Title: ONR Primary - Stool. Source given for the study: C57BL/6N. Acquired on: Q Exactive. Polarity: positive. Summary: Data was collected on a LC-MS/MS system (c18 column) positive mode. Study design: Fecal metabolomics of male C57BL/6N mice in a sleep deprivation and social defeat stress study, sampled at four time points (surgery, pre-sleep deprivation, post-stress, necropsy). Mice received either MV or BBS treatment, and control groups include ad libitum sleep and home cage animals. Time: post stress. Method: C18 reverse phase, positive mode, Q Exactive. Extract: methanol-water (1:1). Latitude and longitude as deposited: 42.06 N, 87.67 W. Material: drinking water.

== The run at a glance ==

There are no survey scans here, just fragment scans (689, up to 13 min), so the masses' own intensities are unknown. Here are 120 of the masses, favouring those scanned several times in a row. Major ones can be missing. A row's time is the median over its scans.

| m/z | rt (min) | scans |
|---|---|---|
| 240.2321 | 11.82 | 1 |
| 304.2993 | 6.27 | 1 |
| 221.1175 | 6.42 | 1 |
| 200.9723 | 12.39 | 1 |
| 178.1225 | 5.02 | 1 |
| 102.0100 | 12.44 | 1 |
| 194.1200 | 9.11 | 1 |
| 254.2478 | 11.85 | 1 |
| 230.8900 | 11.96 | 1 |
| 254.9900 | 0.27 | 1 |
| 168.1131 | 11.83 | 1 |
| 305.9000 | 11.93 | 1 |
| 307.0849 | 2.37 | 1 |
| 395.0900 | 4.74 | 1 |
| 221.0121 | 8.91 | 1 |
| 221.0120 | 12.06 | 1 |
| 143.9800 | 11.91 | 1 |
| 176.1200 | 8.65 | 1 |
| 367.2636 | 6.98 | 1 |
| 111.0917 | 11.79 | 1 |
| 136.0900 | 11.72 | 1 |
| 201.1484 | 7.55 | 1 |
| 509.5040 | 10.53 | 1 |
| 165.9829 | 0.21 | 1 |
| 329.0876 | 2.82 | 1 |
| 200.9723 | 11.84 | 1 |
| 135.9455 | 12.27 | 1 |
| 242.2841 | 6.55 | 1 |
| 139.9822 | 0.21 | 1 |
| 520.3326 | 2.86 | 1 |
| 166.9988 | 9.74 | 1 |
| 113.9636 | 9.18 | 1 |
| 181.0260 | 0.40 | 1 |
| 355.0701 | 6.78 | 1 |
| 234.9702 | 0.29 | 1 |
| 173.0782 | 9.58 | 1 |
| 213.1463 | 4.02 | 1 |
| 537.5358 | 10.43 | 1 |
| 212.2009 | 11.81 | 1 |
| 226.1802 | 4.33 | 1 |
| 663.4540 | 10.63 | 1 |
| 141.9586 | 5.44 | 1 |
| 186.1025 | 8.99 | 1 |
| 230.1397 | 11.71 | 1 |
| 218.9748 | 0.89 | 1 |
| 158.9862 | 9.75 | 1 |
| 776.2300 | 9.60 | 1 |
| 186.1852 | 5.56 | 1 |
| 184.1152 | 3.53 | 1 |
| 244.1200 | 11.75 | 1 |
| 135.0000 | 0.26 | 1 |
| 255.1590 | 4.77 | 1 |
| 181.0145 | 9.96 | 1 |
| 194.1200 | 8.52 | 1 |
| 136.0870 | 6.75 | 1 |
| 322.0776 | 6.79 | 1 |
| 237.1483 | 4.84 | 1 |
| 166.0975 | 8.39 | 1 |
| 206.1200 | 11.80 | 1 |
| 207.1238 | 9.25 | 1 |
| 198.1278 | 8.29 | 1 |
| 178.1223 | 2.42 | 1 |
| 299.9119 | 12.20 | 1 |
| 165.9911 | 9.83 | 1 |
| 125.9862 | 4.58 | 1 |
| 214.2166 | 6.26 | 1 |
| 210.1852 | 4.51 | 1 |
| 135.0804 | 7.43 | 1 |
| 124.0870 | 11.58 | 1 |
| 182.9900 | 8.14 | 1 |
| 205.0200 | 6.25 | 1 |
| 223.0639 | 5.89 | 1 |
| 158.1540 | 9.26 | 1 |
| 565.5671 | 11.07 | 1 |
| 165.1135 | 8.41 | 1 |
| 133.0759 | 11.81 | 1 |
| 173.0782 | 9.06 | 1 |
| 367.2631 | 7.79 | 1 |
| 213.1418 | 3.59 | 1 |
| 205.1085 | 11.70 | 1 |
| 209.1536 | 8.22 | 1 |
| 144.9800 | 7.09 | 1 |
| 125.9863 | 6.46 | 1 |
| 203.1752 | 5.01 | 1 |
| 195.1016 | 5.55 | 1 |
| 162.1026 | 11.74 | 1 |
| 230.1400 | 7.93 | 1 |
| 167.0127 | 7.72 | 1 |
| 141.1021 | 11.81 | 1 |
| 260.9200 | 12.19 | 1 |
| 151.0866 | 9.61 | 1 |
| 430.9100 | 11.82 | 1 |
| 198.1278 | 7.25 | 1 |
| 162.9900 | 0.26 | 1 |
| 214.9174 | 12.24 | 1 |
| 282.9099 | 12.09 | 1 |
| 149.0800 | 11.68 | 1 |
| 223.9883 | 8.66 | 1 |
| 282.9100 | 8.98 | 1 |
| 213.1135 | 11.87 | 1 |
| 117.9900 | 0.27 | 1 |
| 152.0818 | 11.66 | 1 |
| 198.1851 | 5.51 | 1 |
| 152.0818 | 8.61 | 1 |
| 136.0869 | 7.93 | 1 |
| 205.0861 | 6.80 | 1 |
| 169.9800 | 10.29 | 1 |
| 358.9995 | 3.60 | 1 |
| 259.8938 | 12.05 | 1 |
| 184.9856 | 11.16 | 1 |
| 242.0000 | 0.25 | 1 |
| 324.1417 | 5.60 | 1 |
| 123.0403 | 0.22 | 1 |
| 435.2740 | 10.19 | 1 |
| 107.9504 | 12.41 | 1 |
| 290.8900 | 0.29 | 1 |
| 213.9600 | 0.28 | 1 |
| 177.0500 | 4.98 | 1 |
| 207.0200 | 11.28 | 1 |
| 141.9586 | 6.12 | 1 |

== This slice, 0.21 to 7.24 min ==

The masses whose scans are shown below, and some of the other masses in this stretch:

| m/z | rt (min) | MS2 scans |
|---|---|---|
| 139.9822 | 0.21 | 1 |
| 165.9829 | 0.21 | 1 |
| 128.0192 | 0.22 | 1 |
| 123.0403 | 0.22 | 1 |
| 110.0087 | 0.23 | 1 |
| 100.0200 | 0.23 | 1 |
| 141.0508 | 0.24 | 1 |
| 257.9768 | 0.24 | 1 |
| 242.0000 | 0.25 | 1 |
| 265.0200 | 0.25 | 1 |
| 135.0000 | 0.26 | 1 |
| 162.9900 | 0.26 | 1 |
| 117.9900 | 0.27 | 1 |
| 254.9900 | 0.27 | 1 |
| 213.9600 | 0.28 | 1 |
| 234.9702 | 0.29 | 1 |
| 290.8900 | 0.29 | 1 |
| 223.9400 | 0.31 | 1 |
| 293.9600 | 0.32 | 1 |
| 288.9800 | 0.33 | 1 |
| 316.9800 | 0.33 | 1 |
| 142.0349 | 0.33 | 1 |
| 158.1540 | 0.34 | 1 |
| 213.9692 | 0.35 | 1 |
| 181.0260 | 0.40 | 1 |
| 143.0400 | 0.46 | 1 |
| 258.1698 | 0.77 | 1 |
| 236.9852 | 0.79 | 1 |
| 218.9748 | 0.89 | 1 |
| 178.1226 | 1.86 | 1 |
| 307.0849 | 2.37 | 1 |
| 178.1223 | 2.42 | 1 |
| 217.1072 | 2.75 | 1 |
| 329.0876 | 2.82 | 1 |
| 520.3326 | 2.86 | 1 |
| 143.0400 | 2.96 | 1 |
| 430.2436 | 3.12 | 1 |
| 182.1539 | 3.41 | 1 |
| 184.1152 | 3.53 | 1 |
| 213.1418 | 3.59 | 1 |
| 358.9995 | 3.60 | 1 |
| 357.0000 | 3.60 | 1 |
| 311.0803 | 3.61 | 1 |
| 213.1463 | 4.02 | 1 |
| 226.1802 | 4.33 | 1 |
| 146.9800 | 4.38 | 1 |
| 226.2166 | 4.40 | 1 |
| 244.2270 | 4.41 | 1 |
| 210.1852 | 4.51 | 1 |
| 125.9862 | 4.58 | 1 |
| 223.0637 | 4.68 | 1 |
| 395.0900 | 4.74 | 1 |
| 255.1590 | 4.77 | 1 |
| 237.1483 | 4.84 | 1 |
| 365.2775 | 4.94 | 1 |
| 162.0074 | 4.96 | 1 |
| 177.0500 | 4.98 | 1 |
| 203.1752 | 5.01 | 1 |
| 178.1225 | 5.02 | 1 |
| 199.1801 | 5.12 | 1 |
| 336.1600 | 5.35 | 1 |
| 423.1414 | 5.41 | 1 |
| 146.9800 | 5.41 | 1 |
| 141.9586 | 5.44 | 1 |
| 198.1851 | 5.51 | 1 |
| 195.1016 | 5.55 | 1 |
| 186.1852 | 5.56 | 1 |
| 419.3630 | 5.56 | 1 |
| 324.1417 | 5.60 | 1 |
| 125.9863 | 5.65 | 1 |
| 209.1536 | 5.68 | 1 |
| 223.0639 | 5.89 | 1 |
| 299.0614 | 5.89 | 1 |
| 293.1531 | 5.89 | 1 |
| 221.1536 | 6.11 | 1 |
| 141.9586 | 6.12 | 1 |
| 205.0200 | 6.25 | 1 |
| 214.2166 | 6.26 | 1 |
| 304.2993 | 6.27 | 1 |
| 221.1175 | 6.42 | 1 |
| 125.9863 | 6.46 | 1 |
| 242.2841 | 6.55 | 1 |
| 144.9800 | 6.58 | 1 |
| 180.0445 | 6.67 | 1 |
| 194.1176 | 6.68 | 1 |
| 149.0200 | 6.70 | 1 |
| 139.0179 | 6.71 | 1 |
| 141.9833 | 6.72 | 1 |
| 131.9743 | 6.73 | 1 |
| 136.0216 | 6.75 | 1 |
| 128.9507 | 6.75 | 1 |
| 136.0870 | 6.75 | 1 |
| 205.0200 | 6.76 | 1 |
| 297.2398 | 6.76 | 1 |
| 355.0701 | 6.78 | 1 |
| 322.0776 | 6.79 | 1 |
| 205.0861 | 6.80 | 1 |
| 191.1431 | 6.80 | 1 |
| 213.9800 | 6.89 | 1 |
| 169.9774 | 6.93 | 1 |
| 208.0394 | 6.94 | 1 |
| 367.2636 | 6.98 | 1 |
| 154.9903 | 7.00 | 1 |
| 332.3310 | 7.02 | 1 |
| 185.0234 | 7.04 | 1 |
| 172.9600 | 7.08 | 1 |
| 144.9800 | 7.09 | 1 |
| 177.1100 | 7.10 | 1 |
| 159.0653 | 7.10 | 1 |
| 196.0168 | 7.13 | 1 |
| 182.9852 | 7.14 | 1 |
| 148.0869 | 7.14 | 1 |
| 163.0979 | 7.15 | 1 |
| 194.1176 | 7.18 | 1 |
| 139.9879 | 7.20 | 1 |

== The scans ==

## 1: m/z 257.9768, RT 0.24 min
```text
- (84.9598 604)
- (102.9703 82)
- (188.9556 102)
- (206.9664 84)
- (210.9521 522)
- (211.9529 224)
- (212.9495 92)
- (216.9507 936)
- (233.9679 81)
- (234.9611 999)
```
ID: Likely inorganic or metal-containing ion. Estimated probability 0.80.

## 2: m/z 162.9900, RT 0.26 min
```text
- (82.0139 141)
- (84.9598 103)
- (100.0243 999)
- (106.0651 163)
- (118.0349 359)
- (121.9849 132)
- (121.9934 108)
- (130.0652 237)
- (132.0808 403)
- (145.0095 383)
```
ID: No confident formula. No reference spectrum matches.

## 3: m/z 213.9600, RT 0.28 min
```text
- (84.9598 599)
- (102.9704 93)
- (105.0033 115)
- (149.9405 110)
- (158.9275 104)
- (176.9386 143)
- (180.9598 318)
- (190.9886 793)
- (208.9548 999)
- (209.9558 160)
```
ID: Likely inorganic or metal-containing ion. Estimated probability 0.65.

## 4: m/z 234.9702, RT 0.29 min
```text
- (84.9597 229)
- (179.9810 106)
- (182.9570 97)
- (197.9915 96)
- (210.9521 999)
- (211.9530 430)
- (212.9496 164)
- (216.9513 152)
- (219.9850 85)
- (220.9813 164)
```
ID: Likely inorganic or metal-containing ion. Estimated probability 0.65.

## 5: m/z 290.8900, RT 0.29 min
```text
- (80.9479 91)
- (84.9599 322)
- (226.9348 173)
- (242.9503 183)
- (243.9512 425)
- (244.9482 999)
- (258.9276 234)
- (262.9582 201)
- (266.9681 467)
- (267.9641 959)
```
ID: Likely inorganic or metal-containing ion. Estimated probability 0.65.

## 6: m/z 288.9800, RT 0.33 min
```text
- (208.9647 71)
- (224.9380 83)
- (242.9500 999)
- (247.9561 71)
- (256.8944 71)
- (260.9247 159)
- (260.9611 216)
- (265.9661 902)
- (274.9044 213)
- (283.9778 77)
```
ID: Likely inorganic or metal-containing ion. Estimated probability 0.65.

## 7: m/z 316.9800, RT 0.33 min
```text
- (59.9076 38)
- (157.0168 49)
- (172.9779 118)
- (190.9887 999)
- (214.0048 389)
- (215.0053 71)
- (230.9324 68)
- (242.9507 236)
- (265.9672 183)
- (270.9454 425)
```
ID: Likely inorganic or metal-containing ion. Estimated probability 0.80.

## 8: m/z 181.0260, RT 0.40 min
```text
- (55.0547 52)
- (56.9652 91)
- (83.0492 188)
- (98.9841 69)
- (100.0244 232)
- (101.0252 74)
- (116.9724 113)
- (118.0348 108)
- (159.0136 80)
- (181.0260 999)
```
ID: Tentative composition C5H10O5P+. This scan alone may not settle the call.

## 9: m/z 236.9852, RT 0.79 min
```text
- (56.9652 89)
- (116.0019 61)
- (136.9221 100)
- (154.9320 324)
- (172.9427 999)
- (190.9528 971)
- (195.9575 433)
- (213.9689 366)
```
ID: Likely inorganic or metal-containing ion. Estimated probability 0.80.

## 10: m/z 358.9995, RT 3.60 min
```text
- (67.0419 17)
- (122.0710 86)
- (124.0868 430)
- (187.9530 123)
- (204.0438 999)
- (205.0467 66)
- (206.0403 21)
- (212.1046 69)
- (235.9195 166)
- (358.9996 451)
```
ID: Tentative composition C12H14BrN4O2S+. The selected precursor is its M+2 isotope peak.

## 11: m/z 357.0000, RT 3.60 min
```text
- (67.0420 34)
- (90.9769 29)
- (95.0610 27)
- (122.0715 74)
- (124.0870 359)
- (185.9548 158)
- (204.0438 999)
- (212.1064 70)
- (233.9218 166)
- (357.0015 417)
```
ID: C12H14BrN4O2S+; most likely C12H13BrN4O2S as [M+H]+. No structure assigned.

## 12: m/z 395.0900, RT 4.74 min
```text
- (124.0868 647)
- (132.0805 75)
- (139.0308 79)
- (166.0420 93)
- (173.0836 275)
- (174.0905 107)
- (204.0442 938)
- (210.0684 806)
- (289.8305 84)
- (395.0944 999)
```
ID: No confident formula. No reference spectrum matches.

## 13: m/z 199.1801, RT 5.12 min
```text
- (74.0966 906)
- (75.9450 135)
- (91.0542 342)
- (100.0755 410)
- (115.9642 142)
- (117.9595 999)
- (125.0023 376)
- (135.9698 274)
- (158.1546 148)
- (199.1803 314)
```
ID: Tentative composition C11H23N2O+. This scan alone may not settle the call. Some main peaks are unassigned, so the spectrum may be mixed.

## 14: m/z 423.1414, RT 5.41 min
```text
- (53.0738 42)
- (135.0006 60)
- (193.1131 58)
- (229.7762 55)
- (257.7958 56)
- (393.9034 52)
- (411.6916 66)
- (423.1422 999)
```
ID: Tentative composition C22H24NaO7+. This scan alone may not settle the call.

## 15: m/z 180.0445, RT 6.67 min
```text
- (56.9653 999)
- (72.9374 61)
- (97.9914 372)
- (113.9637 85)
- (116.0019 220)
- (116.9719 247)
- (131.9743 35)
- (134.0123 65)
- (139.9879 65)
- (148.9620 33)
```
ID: Likely calcium adduct ion: CaC6H10N3O+. Estimated probability 0.94.

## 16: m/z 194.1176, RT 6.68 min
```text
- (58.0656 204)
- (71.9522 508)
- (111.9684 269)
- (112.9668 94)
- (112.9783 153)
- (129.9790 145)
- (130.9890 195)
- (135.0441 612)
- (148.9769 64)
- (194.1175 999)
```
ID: C11H16NO2+; most likely C11H16NO2 as [M]+. No structure assigned.

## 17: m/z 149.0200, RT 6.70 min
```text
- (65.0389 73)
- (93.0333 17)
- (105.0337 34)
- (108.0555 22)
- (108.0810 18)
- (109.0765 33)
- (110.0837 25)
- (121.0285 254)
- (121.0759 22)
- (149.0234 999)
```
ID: No confident formula. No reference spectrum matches.

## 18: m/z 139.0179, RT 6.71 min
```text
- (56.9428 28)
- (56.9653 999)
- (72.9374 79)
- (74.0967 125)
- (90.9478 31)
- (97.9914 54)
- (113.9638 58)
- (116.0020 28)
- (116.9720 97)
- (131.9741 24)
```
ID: Likely inorganic or metal-containing ion. Estimated probability 0.80.

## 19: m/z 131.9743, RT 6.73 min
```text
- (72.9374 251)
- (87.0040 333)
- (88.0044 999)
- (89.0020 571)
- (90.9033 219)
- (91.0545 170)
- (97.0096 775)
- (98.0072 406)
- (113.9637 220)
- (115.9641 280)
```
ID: Likely iron adduct ion: FeC2H6NO2+. This scan alone may not settle the call. Estimated probability 0.95.

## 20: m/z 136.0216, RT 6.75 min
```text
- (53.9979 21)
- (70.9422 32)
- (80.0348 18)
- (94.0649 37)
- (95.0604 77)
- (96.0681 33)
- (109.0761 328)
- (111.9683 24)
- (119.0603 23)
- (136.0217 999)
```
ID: No confident formula. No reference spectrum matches.

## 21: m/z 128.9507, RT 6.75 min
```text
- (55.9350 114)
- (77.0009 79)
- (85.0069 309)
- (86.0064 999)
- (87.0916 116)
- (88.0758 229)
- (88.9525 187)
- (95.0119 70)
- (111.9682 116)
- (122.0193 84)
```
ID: Likely inorganic or metal-containing ion. This scan alone may not settle the call. Estimated probability 0.78.

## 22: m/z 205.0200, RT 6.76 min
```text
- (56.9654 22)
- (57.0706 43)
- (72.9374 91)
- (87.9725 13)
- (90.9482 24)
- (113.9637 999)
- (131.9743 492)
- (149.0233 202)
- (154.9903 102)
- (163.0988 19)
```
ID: Likely inorganic or metal-containing ion. Estimated probability 0.80.

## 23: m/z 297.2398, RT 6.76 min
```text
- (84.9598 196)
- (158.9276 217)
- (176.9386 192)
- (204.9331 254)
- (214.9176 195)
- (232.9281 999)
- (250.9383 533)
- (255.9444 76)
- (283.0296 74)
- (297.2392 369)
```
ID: Likely inorganic or metal-containing ion. Estimated probability 0.80.

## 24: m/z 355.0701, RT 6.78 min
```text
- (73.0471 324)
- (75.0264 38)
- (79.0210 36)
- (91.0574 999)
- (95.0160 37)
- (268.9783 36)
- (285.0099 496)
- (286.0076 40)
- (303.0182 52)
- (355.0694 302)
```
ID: Likely siloxane background ion. Estimated probability 0.95.

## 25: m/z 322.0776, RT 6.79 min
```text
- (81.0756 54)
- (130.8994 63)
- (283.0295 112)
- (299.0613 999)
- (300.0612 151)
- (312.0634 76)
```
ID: Likely siloxane background ion. Estimated probability 0.95.

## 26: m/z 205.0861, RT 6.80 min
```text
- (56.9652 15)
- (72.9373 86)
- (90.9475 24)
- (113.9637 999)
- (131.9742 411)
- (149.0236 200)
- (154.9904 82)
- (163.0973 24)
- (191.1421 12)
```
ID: Composition C12H13O3+; not identified further. This scan alone may not settle the call. Some main peaks are unassigned, so the spectrum may be mixed.

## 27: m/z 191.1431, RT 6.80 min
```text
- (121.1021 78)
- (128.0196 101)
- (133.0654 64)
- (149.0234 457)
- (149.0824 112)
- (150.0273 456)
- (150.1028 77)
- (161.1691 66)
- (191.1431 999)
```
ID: Composition C13H19O+; not identified further. Another ion of the same compound would help confirm this.

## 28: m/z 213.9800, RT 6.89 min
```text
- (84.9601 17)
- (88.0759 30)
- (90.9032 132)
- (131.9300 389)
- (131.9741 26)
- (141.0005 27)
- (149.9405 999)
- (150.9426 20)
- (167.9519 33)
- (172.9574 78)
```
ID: Likely inorganic or metal-containing ion. Estimated probability 0.80.

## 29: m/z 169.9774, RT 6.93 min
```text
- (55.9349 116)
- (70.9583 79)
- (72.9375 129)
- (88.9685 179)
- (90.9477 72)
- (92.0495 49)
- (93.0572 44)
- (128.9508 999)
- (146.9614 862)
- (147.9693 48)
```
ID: Likely inorganic or metal-containing ion. Estimated probability 0.80.

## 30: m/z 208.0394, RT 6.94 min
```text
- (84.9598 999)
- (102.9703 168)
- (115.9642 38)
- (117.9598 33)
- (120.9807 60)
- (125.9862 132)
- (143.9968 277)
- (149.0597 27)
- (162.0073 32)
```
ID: Likely calcium adduct ion: CaC7H10N3O2+. Estimated probability 0.80.

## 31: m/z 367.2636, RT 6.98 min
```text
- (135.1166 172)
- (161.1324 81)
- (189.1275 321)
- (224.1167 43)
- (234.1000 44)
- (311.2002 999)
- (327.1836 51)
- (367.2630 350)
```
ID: Tentative composition C25H35O2+. Estimated probability 0.79.
Assigned peaks: m/z 135.1166 C10H15+ | m/z 161.1324 C12H17+ | m/z 189.1275 C13H17O+ (C12H18O lost) | m/z 311.2002 C21H27O2+ (C4H8 lost) | m/z 367.2630 C25H35O2+ (precursor)

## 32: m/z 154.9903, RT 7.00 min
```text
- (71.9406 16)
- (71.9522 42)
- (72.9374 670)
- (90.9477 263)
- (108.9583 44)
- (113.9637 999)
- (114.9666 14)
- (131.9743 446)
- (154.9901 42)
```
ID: Likely inorganic or metal-containing ion. Estimated probability 0.80.

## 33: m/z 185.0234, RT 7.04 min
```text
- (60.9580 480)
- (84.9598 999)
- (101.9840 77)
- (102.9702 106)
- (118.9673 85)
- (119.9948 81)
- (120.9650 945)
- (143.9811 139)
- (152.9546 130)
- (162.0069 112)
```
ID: Likely inorganic or metal-containing ion. Estimated probability 0.80.

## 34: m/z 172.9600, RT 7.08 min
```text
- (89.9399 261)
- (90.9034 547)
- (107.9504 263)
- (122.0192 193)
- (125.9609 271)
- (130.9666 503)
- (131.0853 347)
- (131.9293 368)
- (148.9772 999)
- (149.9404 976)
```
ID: Likely inorganic or metal-containing ion. Estimated probability 0.80.

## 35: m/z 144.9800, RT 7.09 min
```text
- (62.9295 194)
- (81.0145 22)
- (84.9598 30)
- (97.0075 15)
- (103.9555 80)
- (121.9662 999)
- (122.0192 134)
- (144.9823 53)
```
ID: Likely inorganic or metal-containing ion. Estimated probability 0.80.

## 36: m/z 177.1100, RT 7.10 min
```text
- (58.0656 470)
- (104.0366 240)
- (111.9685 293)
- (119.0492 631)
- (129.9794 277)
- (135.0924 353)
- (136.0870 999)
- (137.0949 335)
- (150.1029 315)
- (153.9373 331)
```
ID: No confident formula. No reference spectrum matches.

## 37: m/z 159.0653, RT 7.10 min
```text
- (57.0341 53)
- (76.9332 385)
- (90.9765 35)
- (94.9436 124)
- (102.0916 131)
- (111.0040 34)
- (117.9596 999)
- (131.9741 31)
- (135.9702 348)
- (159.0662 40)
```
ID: Likely inorganic or metal-containing ion. Estimated probability 0.80.

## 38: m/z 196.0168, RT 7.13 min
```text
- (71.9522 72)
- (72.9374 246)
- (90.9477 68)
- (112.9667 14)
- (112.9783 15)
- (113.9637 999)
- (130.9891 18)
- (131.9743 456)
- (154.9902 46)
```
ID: Likely inorganic or metal-containing ion. Estimated probability 0.80.

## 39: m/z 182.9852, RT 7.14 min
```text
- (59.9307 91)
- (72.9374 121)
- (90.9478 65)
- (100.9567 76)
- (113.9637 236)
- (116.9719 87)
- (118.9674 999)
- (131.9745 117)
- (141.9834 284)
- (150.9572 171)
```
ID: Likely inorganic or metal-containing ion. Estimated probability 0.80.

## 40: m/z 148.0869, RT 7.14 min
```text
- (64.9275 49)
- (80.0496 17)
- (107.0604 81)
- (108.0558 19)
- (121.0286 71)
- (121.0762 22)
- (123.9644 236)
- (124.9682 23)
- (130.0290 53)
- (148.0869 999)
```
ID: Tentative composition C8H10N3+.

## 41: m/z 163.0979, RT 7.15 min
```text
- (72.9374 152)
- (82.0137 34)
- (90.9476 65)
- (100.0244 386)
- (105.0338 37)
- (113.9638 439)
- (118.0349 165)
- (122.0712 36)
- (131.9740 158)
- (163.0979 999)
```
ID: Tentative composition C8H11N4+. The call may need more than this one scan. Some main peaks are unassigned, so the spectrum may be mixed.

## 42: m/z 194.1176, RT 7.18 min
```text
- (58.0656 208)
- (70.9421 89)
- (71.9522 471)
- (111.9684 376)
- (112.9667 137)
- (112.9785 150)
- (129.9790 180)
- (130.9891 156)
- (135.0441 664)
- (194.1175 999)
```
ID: C11H16NO2+; most likely C11H16NO2 as [M]+. No structure assigned.

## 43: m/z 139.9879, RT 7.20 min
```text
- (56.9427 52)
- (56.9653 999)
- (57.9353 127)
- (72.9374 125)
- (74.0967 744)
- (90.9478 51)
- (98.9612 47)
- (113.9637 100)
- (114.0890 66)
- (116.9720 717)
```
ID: Likely inorganic or metal-containing ion. Estimated probability 0.80.

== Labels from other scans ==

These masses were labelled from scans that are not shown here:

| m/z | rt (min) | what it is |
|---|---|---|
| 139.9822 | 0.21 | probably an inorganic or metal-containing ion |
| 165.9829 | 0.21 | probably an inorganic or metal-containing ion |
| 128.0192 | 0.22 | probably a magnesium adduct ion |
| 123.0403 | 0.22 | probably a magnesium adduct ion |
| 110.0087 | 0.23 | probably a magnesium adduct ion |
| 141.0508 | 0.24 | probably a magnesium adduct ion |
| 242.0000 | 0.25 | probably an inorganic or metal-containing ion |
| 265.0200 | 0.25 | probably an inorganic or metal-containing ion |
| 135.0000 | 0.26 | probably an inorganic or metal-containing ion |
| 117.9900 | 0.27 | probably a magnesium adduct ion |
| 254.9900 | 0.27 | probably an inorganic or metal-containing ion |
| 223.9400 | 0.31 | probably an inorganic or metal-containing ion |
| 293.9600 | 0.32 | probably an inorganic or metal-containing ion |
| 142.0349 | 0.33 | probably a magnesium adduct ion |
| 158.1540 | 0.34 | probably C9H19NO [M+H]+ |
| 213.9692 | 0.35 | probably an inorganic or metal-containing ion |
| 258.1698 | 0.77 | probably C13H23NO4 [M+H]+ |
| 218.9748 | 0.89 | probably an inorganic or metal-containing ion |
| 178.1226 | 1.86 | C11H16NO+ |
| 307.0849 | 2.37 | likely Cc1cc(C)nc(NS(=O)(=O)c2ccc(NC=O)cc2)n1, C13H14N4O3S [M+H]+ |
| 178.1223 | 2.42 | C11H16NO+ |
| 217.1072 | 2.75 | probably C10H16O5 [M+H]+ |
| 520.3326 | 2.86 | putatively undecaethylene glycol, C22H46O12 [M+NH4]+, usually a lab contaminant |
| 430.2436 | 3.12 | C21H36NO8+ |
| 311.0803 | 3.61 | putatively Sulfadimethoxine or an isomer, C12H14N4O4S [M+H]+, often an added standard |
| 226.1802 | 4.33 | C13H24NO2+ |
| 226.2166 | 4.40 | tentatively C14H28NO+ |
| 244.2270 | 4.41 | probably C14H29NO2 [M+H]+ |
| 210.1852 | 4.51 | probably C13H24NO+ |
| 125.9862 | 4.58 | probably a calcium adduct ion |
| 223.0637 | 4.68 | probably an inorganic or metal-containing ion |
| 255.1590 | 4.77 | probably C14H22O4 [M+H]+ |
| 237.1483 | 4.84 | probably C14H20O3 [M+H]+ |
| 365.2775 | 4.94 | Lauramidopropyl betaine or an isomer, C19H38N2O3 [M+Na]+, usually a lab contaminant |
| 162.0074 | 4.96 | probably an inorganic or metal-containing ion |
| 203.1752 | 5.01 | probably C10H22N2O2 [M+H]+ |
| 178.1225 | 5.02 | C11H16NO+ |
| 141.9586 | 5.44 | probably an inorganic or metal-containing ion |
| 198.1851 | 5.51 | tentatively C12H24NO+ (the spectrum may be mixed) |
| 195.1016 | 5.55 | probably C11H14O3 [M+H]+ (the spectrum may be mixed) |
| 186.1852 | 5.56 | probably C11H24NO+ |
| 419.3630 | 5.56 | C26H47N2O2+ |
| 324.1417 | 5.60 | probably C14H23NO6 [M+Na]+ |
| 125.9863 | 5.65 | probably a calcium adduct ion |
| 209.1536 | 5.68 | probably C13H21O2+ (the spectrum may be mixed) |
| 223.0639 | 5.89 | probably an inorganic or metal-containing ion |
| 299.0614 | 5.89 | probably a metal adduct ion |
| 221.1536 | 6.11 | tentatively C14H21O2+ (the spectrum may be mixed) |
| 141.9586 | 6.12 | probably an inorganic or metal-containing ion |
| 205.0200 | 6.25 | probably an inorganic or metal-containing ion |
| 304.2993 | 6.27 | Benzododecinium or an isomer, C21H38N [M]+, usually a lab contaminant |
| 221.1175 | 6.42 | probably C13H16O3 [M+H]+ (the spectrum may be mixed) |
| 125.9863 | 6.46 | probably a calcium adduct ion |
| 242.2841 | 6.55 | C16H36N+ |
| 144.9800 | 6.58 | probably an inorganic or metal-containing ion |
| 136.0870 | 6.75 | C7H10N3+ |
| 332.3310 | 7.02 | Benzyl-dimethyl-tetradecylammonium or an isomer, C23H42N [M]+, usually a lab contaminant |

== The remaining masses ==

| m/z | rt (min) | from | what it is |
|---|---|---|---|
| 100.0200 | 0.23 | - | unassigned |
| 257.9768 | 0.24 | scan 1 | probably an inorganic or metal-containing ion |
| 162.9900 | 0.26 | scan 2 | unassigned |
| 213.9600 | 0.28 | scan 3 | probably an inorganic or metal-containing ion |
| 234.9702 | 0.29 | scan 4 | probably an inorganic or metal-containing ion |
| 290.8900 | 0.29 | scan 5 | probably an inorganic or metal-containing ion |
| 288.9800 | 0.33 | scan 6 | probably an inorganic or metal-containing ion |
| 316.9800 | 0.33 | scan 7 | probably an inorganic or metal-containing ion |
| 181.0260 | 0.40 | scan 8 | tentatively C5H10O5P+ |
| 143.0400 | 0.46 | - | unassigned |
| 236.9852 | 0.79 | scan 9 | probably an inorganic or metal-containing ion |
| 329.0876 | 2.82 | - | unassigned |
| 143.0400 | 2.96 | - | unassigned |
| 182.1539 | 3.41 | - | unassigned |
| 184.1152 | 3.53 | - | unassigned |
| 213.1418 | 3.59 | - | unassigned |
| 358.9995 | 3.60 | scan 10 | perhaps an isotope peak of C12H14BrN4O2S+ |
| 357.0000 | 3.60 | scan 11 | probably C12H13BrN4O2S [M+H]+ |
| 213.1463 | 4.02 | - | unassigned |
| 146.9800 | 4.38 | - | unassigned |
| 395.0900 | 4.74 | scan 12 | unassigned |
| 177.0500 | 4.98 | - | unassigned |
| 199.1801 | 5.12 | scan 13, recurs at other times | tentatively C11H23N2O+ (the spectrum may be mixed) (perhaps background, or a peak's tail) |
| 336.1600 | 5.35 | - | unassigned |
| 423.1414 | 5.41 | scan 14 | tentatively C22H24NaO7+ |
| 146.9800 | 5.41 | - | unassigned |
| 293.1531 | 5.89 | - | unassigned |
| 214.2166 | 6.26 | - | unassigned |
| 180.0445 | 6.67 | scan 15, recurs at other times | probably a calcium adduct ion (perhaps background, or a peak's tail) |
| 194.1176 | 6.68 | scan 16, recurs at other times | probably C11H16NO2 [M]+ (perhaps background, or a peak's tail) |
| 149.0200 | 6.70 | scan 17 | unassigned |
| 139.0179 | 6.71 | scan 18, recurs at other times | probably an inorganic or metal-containing ion (perhaps background, or a peak's tail) |
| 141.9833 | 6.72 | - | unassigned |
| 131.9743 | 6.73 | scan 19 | probably an iron adduct ion |
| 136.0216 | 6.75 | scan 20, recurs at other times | unassigned (perhaps background, or a peak's tail) |
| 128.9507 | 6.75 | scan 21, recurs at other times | probably an inorganic or metal-containing ion (perhaps background, or a peak's tail) |
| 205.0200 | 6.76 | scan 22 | probably an inorganic or metal-containing ion |
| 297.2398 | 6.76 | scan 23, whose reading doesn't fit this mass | unassigned |
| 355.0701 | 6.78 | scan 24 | probably a siloxane background ion |
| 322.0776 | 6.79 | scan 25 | probably a siloxane background ion |
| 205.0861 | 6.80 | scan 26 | probably C12H13O3+ (the spectrum may be mixed) |
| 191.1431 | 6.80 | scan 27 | probably C13H19O+ |
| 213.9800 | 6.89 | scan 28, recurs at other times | probably an inorganic or metal-containing ion (perhaps background, or a peak's tail) |
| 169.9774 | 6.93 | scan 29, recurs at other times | probably an inorganic or metal-containing ion (perhaps background, or a peak's tail) |
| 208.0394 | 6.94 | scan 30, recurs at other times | probably a calcium adduct ion (perhaps background, or a peak's tail) |
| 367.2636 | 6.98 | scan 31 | tentatively C25H35O2+ |
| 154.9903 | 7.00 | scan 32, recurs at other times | probably an inorganic or metal-containing ion (perhaps background, or a peak's tail) |
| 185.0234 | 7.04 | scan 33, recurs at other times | probably an inorganic or metal-containing ion (perhaps background, or a peak's tail) |
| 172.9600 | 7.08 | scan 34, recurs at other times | probably an inorganic or metal-containing ion (perhaps background, or a peak's tail) |
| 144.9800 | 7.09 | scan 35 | probably an inorganic or metal-containing ion |
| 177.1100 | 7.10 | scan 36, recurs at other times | unassigned (perhaps background, or a peak's tail) |
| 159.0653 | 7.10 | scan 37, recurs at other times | probably an inorganic or metal-containing ion (perhaps background, or a peak's tail) |
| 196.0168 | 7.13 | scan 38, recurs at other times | probably an inorganic or metal-containing ion (perhaps background, or a peak's tail) |
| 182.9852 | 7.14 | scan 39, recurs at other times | probably an inorganic or metal-containing ion (perhaps background, or a peak's tail) |
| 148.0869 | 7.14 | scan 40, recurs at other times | tentatively C8H10N3+ (perhaps background, or a peak's tail) |
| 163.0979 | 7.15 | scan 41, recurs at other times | tentatively C8H11N4+ (the spectrum may be mixed) (perhaps background, or a peak's tail) |
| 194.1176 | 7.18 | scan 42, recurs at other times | probably C11H16NO2 [M]+ (perhaps background, or a peak's tail) |
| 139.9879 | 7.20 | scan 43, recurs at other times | probably an inorganic or metal-containing ion (perhaps background, or a peak's tail) |